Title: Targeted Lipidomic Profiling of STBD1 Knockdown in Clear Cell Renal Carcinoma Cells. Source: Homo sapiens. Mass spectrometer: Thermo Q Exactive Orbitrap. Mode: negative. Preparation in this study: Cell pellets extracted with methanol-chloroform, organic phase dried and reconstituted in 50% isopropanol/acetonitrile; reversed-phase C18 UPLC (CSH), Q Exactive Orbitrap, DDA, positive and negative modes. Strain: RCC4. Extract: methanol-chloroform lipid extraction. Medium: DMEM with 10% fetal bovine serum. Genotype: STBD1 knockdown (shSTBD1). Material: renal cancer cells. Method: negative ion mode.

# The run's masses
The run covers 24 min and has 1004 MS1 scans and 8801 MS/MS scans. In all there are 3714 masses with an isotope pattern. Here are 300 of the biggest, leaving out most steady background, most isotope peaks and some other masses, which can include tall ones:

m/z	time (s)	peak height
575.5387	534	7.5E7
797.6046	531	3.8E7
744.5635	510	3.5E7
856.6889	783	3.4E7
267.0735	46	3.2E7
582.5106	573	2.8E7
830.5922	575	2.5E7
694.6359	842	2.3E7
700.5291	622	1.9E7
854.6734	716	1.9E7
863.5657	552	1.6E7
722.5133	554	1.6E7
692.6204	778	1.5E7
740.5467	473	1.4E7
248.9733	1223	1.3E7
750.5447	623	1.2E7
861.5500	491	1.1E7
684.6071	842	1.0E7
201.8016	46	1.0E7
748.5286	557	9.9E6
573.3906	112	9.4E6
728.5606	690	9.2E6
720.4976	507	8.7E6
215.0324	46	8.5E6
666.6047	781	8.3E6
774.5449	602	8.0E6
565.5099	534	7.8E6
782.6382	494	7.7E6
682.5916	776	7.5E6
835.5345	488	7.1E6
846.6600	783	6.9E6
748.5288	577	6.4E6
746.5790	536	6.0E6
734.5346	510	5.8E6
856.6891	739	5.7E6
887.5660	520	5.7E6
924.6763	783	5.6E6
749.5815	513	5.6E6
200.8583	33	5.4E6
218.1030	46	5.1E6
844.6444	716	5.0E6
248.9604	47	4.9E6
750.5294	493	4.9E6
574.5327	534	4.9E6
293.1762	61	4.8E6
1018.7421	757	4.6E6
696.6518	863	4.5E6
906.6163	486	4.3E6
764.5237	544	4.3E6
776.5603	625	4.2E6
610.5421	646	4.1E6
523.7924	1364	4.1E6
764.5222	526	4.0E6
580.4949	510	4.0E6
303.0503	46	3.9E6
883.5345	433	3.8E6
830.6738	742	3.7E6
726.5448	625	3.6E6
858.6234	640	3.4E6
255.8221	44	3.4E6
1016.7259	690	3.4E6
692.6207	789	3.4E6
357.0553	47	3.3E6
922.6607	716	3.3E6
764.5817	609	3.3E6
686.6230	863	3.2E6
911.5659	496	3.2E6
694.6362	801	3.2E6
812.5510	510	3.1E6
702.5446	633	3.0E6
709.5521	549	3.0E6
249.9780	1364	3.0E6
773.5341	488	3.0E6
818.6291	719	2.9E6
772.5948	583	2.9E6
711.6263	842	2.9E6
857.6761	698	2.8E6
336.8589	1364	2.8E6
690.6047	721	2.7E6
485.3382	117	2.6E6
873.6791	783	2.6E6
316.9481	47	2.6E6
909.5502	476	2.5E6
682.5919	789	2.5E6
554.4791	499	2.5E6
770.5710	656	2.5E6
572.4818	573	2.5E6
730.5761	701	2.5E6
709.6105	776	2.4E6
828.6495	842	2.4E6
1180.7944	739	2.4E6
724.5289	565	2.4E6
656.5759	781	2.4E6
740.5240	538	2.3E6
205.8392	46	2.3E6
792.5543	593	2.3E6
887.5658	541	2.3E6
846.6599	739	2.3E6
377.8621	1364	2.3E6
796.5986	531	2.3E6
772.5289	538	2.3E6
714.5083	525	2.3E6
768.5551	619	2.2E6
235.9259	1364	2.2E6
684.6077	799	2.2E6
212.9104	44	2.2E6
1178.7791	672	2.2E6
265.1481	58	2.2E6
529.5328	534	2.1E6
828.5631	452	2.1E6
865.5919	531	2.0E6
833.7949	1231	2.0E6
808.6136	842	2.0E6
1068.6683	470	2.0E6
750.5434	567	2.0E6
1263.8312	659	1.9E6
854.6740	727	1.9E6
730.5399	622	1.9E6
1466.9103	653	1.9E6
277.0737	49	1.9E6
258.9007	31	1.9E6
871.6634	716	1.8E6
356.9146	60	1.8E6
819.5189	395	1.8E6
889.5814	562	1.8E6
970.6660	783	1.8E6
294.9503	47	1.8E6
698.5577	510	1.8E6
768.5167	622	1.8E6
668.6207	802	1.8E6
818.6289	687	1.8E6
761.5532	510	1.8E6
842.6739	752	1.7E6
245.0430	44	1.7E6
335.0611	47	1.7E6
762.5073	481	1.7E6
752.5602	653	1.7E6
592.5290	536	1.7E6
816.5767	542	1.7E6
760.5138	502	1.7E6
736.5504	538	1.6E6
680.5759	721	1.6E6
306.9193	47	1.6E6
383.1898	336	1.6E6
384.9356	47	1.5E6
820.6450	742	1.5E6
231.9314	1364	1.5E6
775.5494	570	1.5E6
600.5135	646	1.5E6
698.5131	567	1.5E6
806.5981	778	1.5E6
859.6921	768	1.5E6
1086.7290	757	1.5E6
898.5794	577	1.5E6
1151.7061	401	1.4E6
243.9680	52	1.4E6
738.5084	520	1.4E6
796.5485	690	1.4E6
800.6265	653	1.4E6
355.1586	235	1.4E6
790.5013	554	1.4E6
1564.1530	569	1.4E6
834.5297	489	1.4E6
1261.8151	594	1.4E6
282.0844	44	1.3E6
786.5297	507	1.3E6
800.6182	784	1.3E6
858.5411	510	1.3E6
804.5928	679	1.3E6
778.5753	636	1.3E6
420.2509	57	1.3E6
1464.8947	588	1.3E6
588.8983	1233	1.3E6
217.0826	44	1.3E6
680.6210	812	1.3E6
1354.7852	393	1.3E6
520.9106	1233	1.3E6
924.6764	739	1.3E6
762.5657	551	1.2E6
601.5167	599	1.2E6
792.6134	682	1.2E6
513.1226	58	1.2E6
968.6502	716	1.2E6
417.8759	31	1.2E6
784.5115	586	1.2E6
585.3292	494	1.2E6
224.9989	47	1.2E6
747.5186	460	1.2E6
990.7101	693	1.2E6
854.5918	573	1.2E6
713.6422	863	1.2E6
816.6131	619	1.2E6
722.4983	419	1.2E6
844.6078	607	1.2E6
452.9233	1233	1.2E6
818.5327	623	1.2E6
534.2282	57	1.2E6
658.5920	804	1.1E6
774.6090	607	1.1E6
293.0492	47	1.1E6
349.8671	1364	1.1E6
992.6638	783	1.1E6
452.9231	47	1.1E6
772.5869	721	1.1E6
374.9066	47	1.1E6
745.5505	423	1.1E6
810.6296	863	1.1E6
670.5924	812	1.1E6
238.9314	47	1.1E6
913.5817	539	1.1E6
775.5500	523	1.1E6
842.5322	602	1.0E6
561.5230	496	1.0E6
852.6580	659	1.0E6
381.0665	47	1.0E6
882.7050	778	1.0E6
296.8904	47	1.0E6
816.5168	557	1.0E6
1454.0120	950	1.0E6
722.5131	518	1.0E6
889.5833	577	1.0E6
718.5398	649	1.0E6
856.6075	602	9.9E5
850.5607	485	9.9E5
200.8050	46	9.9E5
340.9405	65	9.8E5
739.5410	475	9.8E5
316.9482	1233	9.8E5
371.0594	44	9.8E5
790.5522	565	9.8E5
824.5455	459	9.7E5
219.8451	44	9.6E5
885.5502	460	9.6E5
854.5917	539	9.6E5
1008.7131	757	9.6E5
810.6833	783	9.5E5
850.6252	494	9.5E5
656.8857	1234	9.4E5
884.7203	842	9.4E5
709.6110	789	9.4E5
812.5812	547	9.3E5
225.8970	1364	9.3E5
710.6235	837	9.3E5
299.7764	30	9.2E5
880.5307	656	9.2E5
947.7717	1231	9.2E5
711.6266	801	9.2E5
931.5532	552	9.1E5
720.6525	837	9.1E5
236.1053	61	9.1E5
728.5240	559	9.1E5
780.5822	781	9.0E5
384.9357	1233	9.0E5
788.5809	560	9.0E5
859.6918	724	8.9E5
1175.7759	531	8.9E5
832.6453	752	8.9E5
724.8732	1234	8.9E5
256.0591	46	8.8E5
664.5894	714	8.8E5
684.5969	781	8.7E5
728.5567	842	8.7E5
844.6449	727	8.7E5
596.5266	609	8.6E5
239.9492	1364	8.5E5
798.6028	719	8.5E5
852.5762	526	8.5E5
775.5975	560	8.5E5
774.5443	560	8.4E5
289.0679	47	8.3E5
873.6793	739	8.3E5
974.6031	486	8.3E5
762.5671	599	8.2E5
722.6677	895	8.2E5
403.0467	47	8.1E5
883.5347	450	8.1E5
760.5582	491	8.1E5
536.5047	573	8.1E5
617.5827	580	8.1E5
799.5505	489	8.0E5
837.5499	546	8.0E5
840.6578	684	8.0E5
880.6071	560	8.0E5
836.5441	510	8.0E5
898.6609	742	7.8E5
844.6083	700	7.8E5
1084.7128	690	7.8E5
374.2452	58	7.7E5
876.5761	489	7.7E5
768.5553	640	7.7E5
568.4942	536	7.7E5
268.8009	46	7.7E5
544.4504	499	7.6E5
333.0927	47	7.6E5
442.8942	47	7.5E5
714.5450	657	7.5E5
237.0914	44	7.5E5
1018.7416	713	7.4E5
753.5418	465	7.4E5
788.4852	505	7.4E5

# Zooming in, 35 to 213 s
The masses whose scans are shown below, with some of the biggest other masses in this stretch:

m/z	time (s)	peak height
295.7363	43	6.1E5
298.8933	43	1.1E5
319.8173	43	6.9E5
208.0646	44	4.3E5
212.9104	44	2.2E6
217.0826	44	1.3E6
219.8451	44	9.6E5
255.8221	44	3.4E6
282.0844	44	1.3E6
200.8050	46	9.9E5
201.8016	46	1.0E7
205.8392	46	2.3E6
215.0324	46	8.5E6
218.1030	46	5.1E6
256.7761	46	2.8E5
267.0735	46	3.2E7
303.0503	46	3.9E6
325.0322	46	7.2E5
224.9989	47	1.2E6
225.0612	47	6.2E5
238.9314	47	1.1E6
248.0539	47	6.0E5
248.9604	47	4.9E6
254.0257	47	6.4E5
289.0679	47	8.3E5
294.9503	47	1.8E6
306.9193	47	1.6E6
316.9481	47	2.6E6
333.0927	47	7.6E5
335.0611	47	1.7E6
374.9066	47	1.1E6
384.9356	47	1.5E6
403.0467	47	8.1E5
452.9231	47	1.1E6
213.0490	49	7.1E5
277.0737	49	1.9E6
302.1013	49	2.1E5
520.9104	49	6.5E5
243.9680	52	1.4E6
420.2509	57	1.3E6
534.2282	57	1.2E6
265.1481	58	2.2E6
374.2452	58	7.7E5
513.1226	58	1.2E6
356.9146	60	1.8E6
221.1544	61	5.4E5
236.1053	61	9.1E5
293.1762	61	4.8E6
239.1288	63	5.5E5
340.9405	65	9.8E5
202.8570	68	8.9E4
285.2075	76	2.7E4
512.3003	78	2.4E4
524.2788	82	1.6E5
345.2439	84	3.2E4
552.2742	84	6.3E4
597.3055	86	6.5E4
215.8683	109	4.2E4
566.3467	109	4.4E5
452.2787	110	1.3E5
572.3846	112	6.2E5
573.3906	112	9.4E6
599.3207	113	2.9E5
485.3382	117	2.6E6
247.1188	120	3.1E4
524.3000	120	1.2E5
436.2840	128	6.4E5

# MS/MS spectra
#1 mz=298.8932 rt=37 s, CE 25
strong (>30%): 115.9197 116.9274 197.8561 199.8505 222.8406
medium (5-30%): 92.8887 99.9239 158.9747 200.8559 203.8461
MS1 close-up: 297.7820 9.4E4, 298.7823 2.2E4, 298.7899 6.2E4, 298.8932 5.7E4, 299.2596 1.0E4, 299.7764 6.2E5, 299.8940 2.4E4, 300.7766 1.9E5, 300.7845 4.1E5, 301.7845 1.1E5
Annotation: Likely inorganic or metal-containing ion. Confidence 0.80. The spectrum may be mixed.

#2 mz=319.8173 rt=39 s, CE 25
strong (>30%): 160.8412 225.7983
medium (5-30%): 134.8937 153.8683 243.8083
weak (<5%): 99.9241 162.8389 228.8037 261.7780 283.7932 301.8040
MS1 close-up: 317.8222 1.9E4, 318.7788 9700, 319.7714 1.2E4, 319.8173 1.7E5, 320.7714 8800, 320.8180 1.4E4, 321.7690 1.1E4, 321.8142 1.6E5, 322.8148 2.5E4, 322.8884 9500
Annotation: Likely inorganic or metal-containing ion. Confidence 0.80.

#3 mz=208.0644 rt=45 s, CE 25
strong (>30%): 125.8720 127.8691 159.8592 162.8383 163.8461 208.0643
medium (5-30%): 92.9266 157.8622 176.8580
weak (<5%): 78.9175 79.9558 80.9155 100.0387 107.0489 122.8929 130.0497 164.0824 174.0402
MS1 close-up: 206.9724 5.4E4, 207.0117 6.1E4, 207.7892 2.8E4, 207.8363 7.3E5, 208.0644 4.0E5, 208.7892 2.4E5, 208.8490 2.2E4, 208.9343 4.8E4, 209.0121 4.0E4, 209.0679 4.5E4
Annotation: Likely inorganic or metal-containing ion. Confidence 0.80. The spectrum may be mixed.

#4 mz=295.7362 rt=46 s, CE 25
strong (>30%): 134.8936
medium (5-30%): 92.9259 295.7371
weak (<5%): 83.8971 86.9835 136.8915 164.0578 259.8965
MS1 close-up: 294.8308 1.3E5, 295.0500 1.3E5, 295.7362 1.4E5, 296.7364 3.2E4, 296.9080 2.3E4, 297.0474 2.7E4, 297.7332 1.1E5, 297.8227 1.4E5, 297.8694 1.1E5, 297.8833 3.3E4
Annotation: Likely inorganic or metal-containing ion. A better scan would help confirm this. Confidence 0.78.

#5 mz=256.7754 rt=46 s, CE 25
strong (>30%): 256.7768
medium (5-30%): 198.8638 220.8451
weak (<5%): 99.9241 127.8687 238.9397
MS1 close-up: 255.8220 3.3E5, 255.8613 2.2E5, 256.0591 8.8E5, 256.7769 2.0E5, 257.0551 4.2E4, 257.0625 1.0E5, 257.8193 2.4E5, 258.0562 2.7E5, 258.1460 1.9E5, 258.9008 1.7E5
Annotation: Likely inorganic or metal-containing ion. Confidence 0.65.

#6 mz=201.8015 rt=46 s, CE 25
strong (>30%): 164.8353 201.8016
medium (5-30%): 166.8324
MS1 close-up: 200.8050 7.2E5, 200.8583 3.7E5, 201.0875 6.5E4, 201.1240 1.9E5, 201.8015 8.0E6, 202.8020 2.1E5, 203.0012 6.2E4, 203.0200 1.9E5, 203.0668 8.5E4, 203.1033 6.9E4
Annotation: Likely inorganic or metal-containing ion. A better scan would help confirm this. Confidence 0.78.

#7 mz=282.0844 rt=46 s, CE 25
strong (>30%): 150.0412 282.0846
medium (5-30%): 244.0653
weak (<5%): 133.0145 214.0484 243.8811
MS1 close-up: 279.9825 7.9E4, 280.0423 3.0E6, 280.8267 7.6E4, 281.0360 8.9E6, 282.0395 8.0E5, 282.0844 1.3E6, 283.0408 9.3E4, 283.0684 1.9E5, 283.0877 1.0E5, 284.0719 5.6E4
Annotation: Ion formula C10H12N5O5-; adduct and structure open. A better scan would help confirm this. Confidence 0.97.

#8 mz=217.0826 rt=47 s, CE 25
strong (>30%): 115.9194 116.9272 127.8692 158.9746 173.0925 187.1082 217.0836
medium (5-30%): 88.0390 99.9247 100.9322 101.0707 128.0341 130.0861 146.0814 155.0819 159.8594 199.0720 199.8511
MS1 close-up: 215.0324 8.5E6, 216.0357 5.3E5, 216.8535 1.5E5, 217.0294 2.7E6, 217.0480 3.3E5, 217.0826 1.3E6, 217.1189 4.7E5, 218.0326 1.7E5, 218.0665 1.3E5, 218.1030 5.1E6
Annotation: Precursor loses CO2 to 173.0925. The spectrum may be mixed.

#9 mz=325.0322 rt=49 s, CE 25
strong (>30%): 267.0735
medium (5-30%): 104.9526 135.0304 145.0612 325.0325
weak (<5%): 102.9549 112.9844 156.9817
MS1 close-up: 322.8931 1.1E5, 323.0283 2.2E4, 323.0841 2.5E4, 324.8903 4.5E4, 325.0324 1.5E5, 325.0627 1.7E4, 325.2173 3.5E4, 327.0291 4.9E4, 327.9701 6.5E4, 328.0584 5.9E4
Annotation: Ion formula C10H11ClN4NaO5-; adduct and structure open. This ion alone may not settle the call. Confidence 0.95.
Annotated peaks: 145.0612 = C5H9N2O3- | 267.0735 = C10H11N4O5- | 325.0325 = precursor

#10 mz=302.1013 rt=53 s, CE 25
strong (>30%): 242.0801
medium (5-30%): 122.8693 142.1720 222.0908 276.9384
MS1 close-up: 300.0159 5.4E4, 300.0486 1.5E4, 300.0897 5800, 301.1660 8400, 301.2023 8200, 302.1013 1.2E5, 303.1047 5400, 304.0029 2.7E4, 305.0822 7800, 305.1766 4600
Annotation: Ion formula C9H21NO8P-; adduct and structure open. Confidence 0.95.
Ranked candidates for C8H20NO6P [M+HCOO]-: Glycero-3-phosphocholine, C[N+](C)(C)CCOP(=O)([O-])OCC(O)CO (0.27) | not listed (0.73)
Annotated peaks: 222.0908 = C8H17NO4P- | 242.0801 = C7H17NO6P-

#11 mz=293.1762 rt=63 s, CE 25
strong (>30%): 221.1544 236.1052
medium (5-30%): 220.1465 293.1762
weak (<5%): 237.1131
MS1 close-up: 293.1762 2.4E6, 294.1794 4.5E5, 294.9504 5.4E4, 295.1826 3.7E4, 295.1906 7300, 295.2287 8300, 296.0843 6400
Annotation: C17H25O4-; most likely C17H26O4 as [M-H]-. No structure assigned. Confidence 0.99.
Ranked candidates for C17H26O4 [M-H]-: CC(C)(C)C1=CC(O)(CCC(=O)O)C=C(C(C)(C)C)C1=O (0.37) | CCOC(=O)C1=CC(O)(C(C)(C)C)C(=O)C(C(C)(C)C)=C1 (0.04) | (3,5-ditert-butyl-4-hydroxyphenyl) 3-hydroxypropanoate, CC(C)(C)c1cc(OC(=O)CCO)cc(C(C)(C)C)c1O (0.04) | not listed (0.55)
Annotated peaks: 220.1465 = C14H20O2-• | 221.1544 = C14H21O2- | 236.1052 = C13H16O4-• | 293.1762 = precursor

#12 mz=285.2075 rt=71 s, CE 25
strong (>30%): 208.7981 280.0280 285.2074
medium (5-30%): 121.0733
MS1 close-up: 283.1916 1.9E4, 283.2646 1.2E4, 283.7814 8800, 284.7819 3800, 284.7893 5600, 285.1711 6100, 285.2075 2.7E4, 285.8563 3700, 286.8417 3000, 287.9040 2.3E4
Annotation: Ion formula probably C16H29O4-.

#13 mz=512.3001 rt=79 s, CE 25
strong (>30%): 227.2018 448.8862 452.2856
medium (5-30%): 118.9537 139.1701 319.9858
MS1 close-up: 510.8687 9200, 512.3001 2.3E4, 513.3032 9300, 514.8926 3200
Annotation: Ion formula C23H47NO9P-; adduct and structure open. A better scan would help confirm this.

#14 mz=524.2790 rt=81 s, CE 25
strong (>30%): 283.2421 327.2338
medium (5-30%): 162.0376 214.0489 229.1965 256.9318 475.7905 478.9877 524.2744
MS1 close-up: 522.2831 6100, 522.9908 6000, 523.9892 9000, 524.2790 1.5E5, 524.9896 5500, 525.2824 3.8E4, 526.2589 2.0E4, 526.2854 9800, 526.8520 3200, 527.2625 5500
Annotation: lysophosphatidylethanolamine; LPE 22:6; C27H44NO7P; [M-H]-. Double-bond position and branching are not determined.
Annotated peaks: 214.0489 = C5H13NO6P- | 229.1965 = C17H25- | 327.2338 = C22H31O2- | 524.2744 = precursor

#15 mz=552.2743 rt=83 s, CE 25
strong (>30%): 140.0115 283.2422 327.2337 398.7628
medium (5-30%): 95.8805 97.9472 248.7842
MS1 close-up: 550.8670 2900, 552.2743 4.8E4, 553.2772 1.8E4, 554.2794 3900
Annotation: Not annotated.

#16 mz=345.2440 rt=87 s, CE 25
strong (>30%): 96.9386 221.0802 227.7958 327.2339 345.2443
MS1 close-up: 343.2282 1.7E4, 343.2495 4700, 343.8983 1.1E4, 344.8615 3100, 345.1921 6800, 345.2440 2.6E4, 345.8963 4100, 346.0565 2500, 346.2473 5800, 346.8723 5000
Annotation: Ion formula probably C22H33O3-. Much of the strong signal is not assigned to this ion.

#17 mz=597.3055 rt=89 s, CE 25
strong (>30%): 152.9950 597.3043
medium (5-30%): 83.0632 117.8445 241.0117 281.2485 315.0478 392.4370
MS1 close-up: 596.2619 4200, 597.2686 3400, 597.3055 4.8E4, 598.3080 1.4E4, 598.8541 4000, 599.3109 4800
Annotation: lysophosphatidylinositol; LPI 18:1; C27H51O12P; [M-H]-.
Annotated peaks: 152.9950 = C3H6O5P- | 241.0117 = C6H10O8P- | 281.2485 = C18H33O2- | 315.0478 = C9H16O10P- | 597.3043 = precursor

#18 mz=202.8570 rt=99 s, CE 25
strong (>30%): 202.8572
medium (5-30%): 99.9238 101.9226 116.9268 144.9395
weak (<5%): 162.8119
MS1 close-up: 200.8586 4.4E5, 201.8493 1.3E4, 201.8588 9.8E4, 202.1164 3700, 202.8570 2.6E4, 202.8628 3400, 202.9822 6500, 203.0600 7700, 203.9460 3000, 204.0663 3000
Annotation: Likely inorganic or metal-containing ion. Confidence 0.65. The spectrum may be mixed.

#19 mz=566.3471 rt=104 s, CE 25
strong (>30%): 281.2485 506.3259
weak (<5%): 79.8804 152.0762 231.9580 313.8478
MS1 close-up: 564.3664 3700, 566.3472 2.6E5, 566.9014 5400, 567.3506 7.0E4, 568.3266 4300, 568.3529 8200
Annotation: lysophosphatidylcholine; LPC 18:1; C26H52NO7P; [M+HCOO]-.
Annotated peaks: 281.2485 = C18H33O2- | 506.3259 = C25H49NO7P-

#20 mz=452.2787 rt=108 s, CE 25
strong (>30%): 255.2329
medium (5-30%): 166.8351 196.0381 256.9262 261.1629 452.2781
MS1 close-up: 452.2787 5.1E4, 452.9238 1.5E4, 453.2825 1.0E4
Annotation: LPE 16:0, C21H44NO7P, [M-H]-; lysophosphatidylethanolamine by its class-specific fragments.
Annotated peaks: 196.0381 = C5H11NO5P- | 255.2329 = C16H31O2- | 261.1629 = C13H26O3P- | 452.2781 = precursor

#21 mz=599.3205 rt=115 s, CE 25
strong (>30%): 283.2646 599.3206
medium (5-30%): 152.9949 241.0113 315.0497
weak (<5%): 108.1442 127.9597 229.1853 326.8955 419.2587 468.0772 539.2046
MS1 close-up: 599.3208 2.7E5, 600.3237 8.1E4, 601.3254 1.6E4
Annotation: Level 3: LPI 18:0 | C27H53O12P | [M-H]-. Branching and the place of the chain on the backbone are not determined.
Annotated peaks: 152.9949 = C3H6O5P- | 241.0113 = C6H10O8P- | 283.2646 = C18H35O2- | 599.3206 = precursor

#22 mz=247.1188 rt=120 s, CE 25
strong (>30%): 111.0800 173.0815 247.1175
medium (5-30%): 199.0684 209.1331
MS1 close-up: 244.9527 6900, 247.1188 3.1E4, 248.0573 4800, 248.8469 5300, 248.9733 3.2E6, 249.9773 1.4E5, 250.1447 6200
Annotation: Ion formula C11H19O6-; adduct and structure open.

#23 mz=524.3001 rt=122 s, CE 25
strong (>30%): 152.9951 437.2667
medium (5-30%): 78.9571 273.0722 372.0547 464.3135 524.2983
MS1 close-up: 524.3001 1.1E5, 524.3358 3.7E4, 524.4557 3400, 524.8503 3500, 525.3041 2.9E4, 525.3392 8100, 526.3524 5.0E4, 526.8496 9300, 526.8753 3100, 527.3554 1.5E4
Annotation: Ion formula C24H47NO9P-; adduct and structure open. Confidence 0.97. Likely class: Glycerophospholipids.
Annotated peaks: 152.9951 = C3H6O5P- | 437.2667 = C21H42O7P- | 524.2983 = precursor

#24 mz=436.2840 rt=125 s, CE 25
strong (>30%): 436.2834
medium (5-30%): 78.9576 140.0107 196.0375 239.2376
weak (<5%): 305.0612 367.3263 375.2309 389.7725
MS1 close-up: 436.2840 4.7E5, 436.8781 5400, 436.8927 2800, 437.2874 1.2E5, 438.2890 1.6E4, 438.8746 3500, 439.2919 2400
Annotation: Ion formula C21H43NO6P-; adduct and structure open. Confidence 1.00. Likely class: Glycerophospholipids.
Annotated peaks: 196.0375 = C5H11NO5P- | 239.2376 = C16H31O- | 375.2309 = C19H36O5P- | 436.2834 = precursor

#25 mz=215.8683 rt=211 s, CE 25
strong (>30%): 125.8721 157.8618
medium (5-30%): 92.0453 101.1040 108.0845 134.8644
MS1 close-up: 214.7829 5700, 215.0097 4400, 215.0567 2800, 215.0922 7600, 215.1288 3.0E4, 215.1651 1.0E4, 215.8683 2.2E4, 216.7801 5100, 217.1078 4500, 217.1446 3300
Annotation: Likely inorganic or metal-containing ion. A better scan would help confirm this. Confidence 0.78.

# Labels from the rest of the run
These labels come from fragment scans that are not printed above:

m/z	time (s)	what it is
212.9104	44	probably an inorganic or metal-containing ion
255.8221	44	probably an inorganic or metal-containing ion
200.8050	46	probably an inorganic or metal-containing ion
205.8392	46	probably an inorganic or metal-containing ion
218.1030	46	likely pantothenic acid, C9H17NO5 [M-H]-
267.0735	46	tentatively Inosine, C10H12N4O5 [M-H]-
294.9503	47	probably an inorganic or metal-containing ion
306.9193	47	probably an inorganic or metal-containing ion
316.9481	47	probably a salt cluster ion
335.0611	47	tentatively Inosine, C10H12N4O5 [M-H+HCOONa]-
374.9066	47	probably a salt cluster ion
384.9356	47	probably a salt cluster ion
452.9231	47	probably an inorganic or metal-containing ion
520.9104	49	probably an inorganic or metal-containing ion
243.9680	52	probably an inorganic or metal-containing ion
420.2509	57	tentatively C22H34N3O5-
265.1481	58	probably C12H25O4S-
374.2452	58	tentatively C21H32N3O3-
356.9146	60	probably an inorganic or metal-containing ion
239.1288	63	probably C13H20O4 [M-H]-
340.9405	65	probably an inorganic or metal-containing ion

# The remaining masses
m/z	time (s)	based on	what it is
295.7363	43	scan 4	probably an inorganic or metal-containing ion
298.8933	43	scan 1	probably an inorganic or metal-containing ion
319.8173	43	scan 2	probably an inorganic or metal-containing ion
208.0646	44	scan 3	probably an inorganic or metal-containing ion
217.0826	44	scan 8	no label
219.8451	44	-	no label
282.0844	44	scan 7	probably C10H12N5O5-
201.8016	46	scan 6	probably an inorganic or metal-containing ion
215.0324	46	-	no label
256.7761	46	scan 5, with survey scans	probably an isotope peak of 254.7788
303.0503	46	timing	probably [M+Cl]- of the molecule that gives 267.0735 (tentatively Inosine)
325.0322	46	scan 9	probably C10H11ClN4NaO5-
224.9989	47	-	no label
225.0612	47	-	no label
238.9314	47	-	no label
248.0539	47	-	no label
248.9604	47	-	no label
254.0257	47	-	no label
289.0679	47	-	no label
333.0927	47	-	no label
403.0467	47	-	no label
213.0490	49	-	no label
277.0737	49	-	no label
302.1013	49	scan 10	C9H21NO8P-
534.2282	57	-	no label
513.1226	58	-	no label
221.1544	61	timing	probably an in-source fragment of the molecule that gives 293.1762 (C17H26O4)
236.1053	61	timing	probably an in-source fragment of the molecule that gives 293.1762 (C17H26O4)
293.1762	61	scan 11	probably C17H26O4 [M-H]-
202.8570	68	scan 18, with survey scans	probably an isotope peak of 200.8585
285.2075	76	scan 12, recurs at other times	tentatively C16H29O4- (perhaps background, or a peak's tail)
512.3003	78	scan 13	probably C23H47NO9P-
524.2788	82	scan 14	LPE 22:6, C27H44NO7P [M-H]-
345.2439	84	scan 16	tentatively C22H33O3- (the spectrum may be mixed)
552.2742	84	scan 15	no label
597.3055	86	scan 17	LPI 18:1, C27H51O12P [M-H]-
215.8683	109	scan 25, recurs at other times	probably an inorganic or metal-containing ion (perhaps background, or a peak's tail)
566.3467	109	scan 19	LPC 18:1, C26H52NO7P [M+HCOO]-
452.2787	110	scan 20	LPE 16:0, C21H44NO7P [M-H]-
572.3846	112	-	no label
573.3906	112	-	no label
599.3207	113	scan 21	LPI 18:0, C27H53O12P [M-H]-
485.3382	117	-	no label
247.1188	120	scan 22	probably C11H19O6-
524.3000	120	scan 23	C24H47NO9P-
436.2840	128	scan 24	C21H43NO6P-

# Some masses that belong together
- At 46 s, 2 masses probably come from one molecule, tentatively Inosine (C10H12N4O5): 267.0735 [M-H]- and 303.0503 [M+Cl]-.
- At 61 s, 3 masses probably come from one molecule, C17H26O4: 293.1762 [M-H]-, 221.1544 fragment and 236.1053 fragment.